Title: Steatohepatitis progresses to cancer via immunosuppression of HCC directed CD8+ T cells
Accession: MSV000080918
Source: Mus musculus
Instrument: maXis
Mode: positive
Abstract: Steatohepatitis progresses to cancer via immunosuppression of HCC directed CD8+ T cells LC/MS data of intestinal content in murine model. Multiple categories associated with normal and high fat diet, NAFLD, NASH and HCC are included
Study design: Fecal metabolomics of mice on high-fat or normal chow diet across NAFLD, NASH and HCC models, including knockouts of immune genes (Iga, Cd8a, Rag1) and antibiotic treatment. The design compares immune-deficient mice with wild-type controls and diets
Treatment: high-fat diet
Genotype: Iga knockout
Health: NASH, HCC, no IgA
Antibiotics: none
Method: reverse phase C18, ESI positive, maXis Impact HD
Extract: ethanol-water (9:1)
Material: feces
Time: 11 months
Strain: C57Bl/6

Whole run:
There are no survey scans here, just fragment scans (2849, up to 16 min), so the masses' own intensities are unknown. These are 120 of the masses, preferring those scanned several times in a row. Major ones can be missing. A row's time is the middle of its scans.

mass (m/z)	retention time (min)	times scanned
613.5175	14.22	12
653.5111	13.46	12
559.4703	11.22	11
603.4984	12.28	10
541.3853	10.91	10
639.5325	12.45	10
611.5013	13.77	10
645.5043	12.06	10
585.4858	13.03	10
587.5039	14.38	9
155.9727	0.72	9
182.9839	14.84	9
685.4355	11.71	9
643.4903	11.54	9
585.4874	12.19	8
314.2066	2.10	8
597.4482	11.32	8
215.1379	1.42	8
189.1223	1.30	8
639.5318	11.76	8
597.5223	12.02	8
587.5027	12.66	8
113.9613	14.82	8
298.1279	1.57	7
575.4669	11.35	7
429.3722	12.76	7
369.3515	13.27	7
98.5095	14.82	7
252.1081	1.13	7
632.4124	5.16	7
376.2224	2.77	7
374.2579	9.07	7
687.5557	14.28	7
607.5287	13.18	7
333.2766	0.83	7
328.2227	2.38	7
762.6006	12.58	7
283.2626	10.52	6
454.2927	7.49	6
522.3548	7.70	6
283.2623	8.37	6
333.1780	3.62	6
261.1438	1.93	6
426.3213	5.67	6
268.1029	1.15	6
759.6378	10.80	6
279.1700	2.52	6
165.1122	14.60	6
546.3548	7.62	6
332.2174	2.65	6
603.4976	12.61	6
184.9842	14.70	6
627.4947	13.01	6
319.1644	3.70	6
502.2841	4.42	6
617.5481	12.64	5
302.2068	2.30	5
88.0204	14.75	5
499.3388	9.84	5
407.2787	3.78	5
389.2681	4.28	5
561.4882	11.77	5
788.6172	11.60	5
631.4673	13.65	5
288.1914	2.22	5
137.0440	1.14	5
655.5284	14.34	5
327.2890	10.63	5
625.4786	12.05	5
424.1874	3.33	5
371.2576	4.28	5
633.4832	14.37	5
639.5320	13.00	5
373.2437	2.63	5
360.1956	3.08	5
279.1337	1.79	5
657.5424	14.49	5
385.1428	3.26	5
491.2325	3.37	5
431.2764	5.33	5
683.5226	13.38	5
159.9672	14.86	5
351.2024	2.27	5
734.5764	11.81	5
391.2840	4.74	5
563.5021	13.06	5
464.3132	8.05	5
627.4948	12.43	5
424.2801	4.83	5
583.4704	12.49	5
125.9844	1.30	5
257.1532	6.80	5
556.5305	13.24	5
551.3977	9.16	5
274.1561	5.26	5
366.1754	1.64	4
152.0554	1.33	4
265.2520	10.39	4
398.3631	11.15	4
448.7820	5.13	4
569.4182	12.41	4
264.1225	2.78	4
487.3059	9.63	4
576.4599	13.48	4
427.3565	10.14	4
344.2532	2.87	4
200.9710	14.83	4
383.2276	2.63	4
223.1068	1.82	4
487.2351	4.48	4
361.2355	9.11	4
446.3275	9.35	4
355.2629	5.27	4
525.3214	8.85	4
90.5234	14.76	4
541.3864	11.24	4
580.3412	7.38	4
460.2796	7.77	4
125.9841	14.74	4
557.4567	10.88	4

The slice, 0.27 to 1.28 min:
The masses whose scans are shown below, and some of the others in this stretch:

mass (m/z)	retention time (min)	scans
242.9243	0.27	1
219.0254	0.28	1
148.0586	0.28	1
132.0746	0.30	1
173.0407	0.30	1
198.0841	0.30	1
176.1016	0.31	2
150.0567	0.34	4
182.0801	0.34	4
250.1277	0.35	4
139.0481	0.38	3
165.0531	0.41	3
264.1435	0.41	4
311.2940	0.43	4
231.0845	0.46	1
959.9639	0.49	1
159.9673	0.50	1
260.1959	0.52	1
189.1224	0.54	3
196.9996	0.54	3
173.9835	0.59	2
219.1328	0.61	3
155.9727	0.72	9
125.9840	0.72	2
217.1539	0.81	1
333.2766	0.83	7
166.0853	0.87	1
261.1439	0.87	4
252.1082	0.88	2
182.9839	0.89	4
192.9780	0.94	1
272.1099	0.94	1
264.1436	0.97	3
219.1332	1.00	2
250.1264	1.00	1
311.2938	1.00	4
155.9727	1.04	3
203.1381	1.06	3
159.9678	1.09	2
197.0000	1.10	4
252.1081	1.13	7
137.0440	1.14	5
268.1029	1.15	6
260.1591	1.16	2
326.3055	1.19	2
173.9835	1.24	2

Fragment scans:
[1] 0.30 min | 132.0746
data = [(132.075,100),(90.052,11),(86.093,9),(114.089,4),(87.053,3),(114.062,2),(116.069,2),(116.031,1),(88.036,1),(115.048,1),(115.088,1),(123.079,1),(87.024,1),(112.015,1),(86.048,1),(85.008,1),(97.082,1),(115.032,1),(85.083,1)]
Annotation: Neutral losses: NH3 to 115.048, CH3NO to 87.053.

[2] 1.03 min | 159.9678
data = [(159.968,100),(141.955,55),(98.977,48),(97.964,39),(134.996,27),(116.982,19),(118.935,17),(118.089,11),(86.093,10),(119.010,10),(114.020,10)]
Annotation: Reads as inorganic or metal-containing ion. Confidence 0.80.

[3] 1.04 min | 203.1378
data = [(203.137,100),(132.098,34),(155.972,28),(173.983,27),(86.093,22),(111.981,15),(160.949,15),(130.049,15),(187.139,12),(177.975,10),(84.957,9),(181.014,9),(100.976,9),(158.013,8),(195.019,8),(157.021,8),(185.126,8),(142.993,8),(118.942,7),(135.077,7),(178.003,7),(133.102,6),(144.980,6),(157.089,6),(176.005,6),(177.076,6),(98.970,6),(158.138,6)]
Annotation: Ion formula C9H19N2O3+; adduct and structure open. A better scan would help confirm this. Much of the strong signal is not assigned to this ion.

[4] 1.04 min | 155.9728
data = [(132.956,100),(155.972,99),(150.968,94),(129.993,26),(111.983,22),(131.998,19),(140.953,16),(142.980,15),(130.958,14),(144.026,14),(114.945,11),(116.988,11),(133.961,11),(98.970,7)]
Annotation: Reads as inorganic or metal-containing ion. Confidence 0.80.

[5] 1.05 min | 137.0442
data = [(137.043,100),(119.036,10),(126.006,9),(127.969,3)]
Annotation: Ion C4H9O5+, likely [M+H]+ of C4H8O5; structure open.

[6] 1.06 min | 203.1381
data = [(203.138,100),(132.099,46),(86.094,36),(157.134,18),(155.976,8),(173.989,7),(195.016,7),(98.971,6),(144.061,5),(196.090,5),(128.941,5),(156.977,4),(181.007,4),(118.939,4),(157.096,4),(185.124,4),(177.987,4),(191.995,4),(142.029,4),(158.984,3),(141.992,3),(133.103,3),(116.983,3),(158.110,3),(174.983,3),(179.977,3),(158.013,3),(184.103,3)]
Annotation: Ion C9H19N2O3+, likely [M+H]+ of C9H18N2O3; structure open.

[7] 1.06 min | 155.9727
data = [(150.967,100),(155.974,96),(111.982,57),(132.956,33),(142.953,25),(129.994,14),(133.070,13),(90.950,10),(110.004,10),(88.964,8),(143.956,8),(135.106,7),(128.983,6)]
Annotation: Reads as inorganic or metal-containing ion. Confidence 0.80.

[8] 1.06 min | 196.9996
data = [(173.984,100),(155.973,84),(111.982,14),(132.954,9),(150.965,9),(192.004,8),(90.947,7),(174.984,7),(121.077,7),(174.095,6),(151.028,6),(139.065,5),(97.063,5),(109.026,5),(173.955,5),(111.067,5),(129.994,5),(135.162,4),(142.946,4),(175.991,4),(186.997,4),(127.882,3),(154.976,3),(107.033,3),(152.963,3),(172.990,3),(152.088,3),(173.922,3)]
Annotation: Reads as inorganic or metal-containing ion. Confidence 0.80.

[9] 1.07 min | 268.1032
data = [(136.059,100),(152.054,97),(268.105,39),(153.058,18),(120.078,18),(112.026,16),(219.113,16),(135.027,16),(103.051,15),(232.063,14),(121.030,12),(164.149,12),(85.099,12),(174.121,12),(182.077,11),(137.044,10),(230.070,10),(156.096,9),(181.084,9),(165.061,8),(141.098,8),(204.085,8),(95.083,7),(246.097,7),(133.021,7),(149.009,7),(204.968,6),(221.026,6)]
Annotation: Ion C10H14N5O4+, likely [M+H]+ of C10H13N5O4; structure open. A better scan would help confirm this. Confidence 0.82.
Structure candidates for C10H13N5O4 [M+H]+, most likely first:
23% 2'-Deoxyguanosine, N=c1nc(O)c2ncn(C3CC(O)C(CO)O3)c2[nH]1
12% Nc1nc(=O)c2ncn(C3OC(CO)CC3O)c2[nH]1
8% Oxetanocin G, N=c1nc(O)c2ncn(C3OC(CO)C3CO)c2[nH]1
57% other
Annotated peaks:
112.026 = C4H4N2O2+•
136.059 = C4H10NO4+
268.105 = precursor

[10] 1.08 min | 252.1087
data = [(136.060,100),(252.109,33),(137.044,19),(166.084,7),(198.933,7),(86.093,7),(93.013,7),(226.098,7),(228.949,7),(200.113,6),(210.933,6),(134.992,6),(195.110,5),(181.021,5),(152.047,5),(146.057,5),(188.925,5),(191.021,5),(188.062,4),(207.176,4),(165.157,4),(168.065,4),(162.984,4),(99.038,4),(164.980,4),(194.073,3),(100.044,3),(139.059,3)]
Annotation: Tentatively cordycepin, Nc1ncnc2c1ncn2C1OC(CO)CC1O (C10H13N5O3, [M+H]+). Confidence 0.58.
Structure candidates for C10H13N5O3 [M+H]+, most likely first:
58% cordycepin, Nc1ncnc2c1ncn2C1OC(CO)CC1O
42% other
Annotated peaks:
136.060 = C5H6N5+
137.044 = C5H5N4O+
168.065 = C8H10NO3+ (loss of C2H4N4)
252.109 = precursor

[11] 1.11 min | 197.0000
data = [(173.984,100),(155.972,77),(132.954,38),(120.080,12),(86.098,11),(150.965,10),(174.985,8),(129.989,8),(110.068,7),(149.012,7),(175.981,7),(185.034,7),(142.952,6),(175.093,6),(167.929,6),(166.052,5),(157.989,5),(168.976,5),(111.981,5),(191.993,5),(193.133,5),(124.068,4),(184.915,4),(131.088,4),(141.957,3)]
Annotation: Reads as inorganic or metal-containing ion. Confidence 0.80.

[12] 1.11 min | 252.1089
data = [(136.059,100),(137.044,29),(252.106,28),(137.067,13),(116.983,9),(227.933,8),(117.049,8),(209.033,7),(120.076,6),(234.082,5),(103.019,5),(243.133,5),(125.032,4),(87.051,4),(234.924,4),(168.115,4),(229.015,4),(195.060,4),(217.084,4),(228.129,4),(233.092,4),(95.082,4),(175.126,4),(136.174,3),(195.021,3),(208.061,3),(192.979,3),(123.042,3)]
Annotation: Ion C10H14N5O3+, likely [M+H]+ of C10H13N5O3; structure open.

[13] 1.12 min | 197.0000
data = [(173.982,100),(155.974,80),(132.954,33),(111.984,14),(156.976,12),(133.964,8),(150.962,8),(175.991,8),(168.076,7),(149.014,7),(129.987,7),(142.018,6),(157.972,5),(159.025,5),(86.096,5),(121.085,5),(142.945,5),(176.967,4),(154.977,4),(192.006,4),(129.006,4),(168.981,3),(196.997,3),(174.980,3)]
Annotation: Reads as inorganic or metal-containing ion. Confidence 0.80.

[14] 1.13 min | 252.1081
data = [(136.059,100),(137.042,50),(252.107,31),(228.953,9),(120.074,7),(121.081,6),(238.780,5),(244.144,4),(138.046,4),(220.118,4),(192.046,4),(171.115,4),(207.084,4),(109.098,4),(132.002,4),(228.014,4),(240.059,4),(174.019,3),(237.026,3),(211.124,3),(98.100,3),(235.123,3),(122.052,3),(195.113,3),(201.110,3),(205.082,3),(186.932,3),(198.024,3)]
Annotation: Ion formula C10H14N5O3+; adduct and structure open. A better scan would help confirm this.

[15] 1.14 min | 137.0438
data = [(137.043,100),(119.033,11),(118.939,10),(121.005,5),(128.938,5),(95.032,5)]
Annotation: Tentative composition C4H9O5+.

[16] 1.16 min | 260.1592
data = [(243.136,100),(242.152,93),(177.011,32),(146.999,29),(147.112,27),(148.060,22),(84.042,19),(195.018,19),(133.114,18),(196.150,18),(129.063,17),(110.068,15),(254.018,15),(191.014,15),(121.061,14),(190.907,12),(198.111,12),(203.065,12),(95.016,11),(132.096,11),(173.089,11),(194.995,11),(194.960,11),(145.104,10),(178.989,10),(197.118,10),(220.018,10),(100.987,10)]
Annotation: Fragments with one fitting formula: 147.112 C6H15N2O2+.

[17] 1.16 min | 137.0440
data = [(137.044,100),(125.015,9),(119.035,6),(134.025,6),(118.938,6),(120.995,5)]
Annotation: Tentative composition C4H9O5+.

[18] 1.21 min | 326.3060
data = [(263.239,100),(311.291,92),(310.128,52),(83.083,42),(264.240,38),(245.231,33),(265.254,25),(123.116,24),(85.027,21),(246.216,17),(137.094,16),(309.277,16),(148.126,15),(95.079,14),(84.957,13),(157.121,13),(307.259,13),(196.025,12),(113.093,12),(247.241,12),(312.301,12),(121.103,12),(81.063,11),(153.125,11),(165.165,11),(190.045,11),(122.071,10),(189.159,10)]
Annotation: Ion formula C20H40NO2+; adduct and structure open. A better scan would help confirm this.

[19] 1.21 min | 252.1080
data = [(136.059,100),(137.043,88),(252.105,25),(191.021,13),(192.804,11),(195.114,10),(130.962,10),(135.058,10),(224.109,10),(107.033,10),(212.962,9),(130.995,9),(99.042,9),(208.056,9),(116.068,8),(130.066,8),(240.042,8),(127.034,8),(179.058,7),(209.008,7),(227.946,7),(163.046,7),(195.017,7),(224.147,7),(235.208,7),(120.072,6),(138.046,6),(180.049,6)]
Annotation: Ion formula C10H14N5O3+; adduct and structure open. A better scan would help confirm this.

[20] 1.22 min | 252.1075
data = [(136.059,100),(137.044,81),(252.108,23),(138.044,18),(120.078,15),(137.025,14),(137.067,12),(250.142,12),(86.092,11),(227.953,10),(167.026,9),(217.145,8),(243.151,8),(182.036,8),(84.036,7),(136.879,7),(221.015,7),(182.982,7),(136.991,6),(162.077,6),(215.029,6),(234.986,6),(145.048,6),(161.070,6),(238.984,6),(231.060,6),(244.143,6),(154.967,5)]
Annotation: Tentative composition C10H14N5O3+. A better scan would help confirm this.

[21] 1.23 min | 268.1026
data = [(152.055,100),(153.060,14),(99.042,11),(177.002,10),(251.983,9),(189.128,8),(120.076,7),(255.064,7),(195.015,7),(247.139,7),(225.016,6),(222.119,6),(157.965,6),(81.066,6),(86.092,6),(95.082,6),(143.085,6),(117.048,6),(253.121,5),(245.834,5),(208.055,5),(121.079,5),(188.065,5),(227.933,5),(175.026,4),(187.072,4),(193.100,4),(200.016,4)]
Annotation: Tentative composition C10H14N5O4+. Confidence 0.68.
Structure candidates for C10H13N5O4 [M+H]+, most likely first:
10% 2'-Deoxyguanosine, N=c1nc(O)c2ncn(C3CC(O)C(CO)O3)c2[nH]1
90% other
Annotated peaks:
120.076 = C3H10N3O2+
152.055 = C5H6N5O+
188.065 = C6H10N3O4+ (loss of C4H4N2)

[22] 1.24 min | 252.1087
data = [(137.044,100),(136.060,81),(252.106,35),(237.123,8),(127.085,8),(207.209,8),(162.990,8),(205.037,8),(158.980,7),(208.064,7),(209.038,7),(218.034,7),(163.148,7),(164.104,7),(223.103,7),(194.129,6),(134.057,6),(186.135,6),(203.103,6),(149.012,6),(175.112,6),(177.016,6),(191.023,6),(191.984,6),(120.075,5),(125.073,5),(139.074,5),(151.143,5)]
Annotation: Tentative composition C10H14N5O3+. Confidence 0.68.
Structure candidates for C10H13N5O3 [M+H]+, most likely first:
26% cordycepin, Nc1ncnc2c1ncn2C1OC(CO)CC1O
7% 5'-deoxyadenosine, CC1OC(n2cnc3c(N)ncnc32)C(O)C1O
6% Oxetanocin A, Nc1ncnc2c1ncn2C1OC(CO)C1CO
5% Nc1ncnc2c1ncn2C1OCC(CO)C1O
56% other
Annotated peaks:
120.075 = C3H10N3O2+
127.085 = C6H11N2O+
136.060 = C5H6N5+
137.044 = C5H5N4O+
252.106 = precursor

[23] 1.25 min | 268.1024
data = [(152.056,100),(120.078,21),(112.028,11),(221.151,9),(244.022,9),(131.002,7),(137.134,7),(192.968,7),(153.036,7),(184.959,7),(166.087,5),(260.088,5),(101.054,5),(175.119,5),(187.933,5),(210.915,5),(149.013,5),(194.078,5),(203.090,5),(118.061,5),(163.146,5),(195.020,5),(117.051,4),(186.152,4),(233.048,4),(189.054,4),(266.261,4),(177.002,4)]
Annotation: Tentatively 2'-Deoxyguanosine, N=c1nc(O)c2ncn(C3CC(O)C(CO)O3)c2[nH]1 (C10H13N5O4, [M+H]+). Confidence 0.51. Class: Purine nucleosides. A better scan would help confirm this.
Structure candidates for C10H13N5O4 [M+H]+, most likely first:
51% 2'-Deoxyguanosine, N=c1nc(O)c2ncn(C3CC(O)C(CO)O3)c2[nH]1
3% Nc1nc(=O)c2ncn(C3OC(CO)CC3O)c2[nH]1
46% other
Annotated peaks:
152.056 = C5H6N5O+

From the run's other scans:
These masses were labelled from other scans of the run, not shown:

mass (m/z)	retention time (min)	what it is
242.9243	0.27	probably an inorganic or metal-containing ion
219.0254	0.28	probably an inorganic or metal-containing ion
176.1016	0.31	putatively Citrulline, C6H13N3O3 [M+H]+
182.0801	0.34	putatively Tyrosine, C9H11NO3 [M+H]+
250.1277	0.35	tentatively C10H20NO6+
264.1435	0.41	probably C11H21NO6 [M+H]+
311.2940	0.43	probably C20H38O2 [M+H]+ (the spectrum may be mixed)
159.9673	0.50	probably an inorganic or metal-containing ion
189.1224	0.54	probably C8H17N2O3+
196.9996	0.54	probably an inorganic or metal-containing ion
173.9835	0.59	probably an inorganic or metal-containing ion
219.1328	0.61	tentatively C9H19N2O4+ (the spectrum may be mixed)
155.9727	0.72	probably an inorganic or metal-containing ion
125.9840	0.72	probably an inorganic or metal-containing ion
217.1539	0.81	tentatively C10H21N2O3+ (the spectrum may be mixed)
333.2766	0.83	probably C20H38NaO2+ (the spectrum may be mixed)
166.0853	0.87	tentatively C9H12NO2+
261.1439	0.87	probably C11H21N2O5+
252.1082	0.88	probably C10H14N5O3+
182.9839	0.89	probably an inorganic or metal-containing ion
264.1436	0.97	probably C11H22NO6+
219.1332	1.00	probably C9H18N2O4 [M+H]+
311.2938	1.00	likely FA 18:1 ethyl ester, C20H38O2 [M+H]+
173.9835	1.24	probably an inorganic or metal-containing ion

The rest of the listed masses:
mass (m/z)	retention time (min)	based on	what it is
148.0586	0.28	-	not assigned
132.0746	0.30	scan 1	not assigned
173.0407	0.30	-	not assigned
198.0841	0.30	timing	probably [M+Na]+ of the molecule that gives 176.1016 (putatively Citrulline)
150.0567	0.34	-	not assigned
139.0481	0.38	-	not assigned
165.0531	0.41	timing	probably [M+H-NH3]+ of the molecule that gives 182.0801 (putatively Tyrosine)
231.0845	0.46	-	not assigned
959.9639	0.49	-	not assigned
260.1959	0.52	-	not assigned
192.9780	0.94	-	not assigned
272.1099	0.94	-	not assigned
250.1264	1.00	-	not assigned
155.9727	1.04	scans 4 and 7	probably an inorganic or metal-containing ion
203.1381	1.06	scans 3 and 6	probably C9H18N2O3 [M+H]+
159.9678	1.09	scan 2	probably an inorganic or metal-containing ion
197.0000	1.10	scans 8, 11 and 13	probably an inorganic or metal-containing ion
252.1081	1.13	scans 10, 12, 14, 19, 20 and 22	tentatively cordycepin, C10H13N5O3 [M+H]+
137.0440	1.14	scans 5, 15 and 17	probably C4H8O5 [M+H]+
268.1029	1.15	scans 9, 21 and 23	tentatively 2'-Deoxyguanosine, C10H13N5O4 [M+H]+
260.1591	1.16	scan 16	not assigned
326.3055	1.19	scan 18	probably C20H40NO2+

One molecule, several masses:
- At 0.31 min, 2 masses probably come from one molecule, putatively Citrulline (C6H13N3O3): 176.1016 [M+H]+ and 198.0841 [M+Na]+.
- At 0.34 min, 2 masses probably come from one molecule, putatively Tyrosine (C9H11NO3): 182.0801 [M+H]+ and 165.0531 [M+H-NH3]+.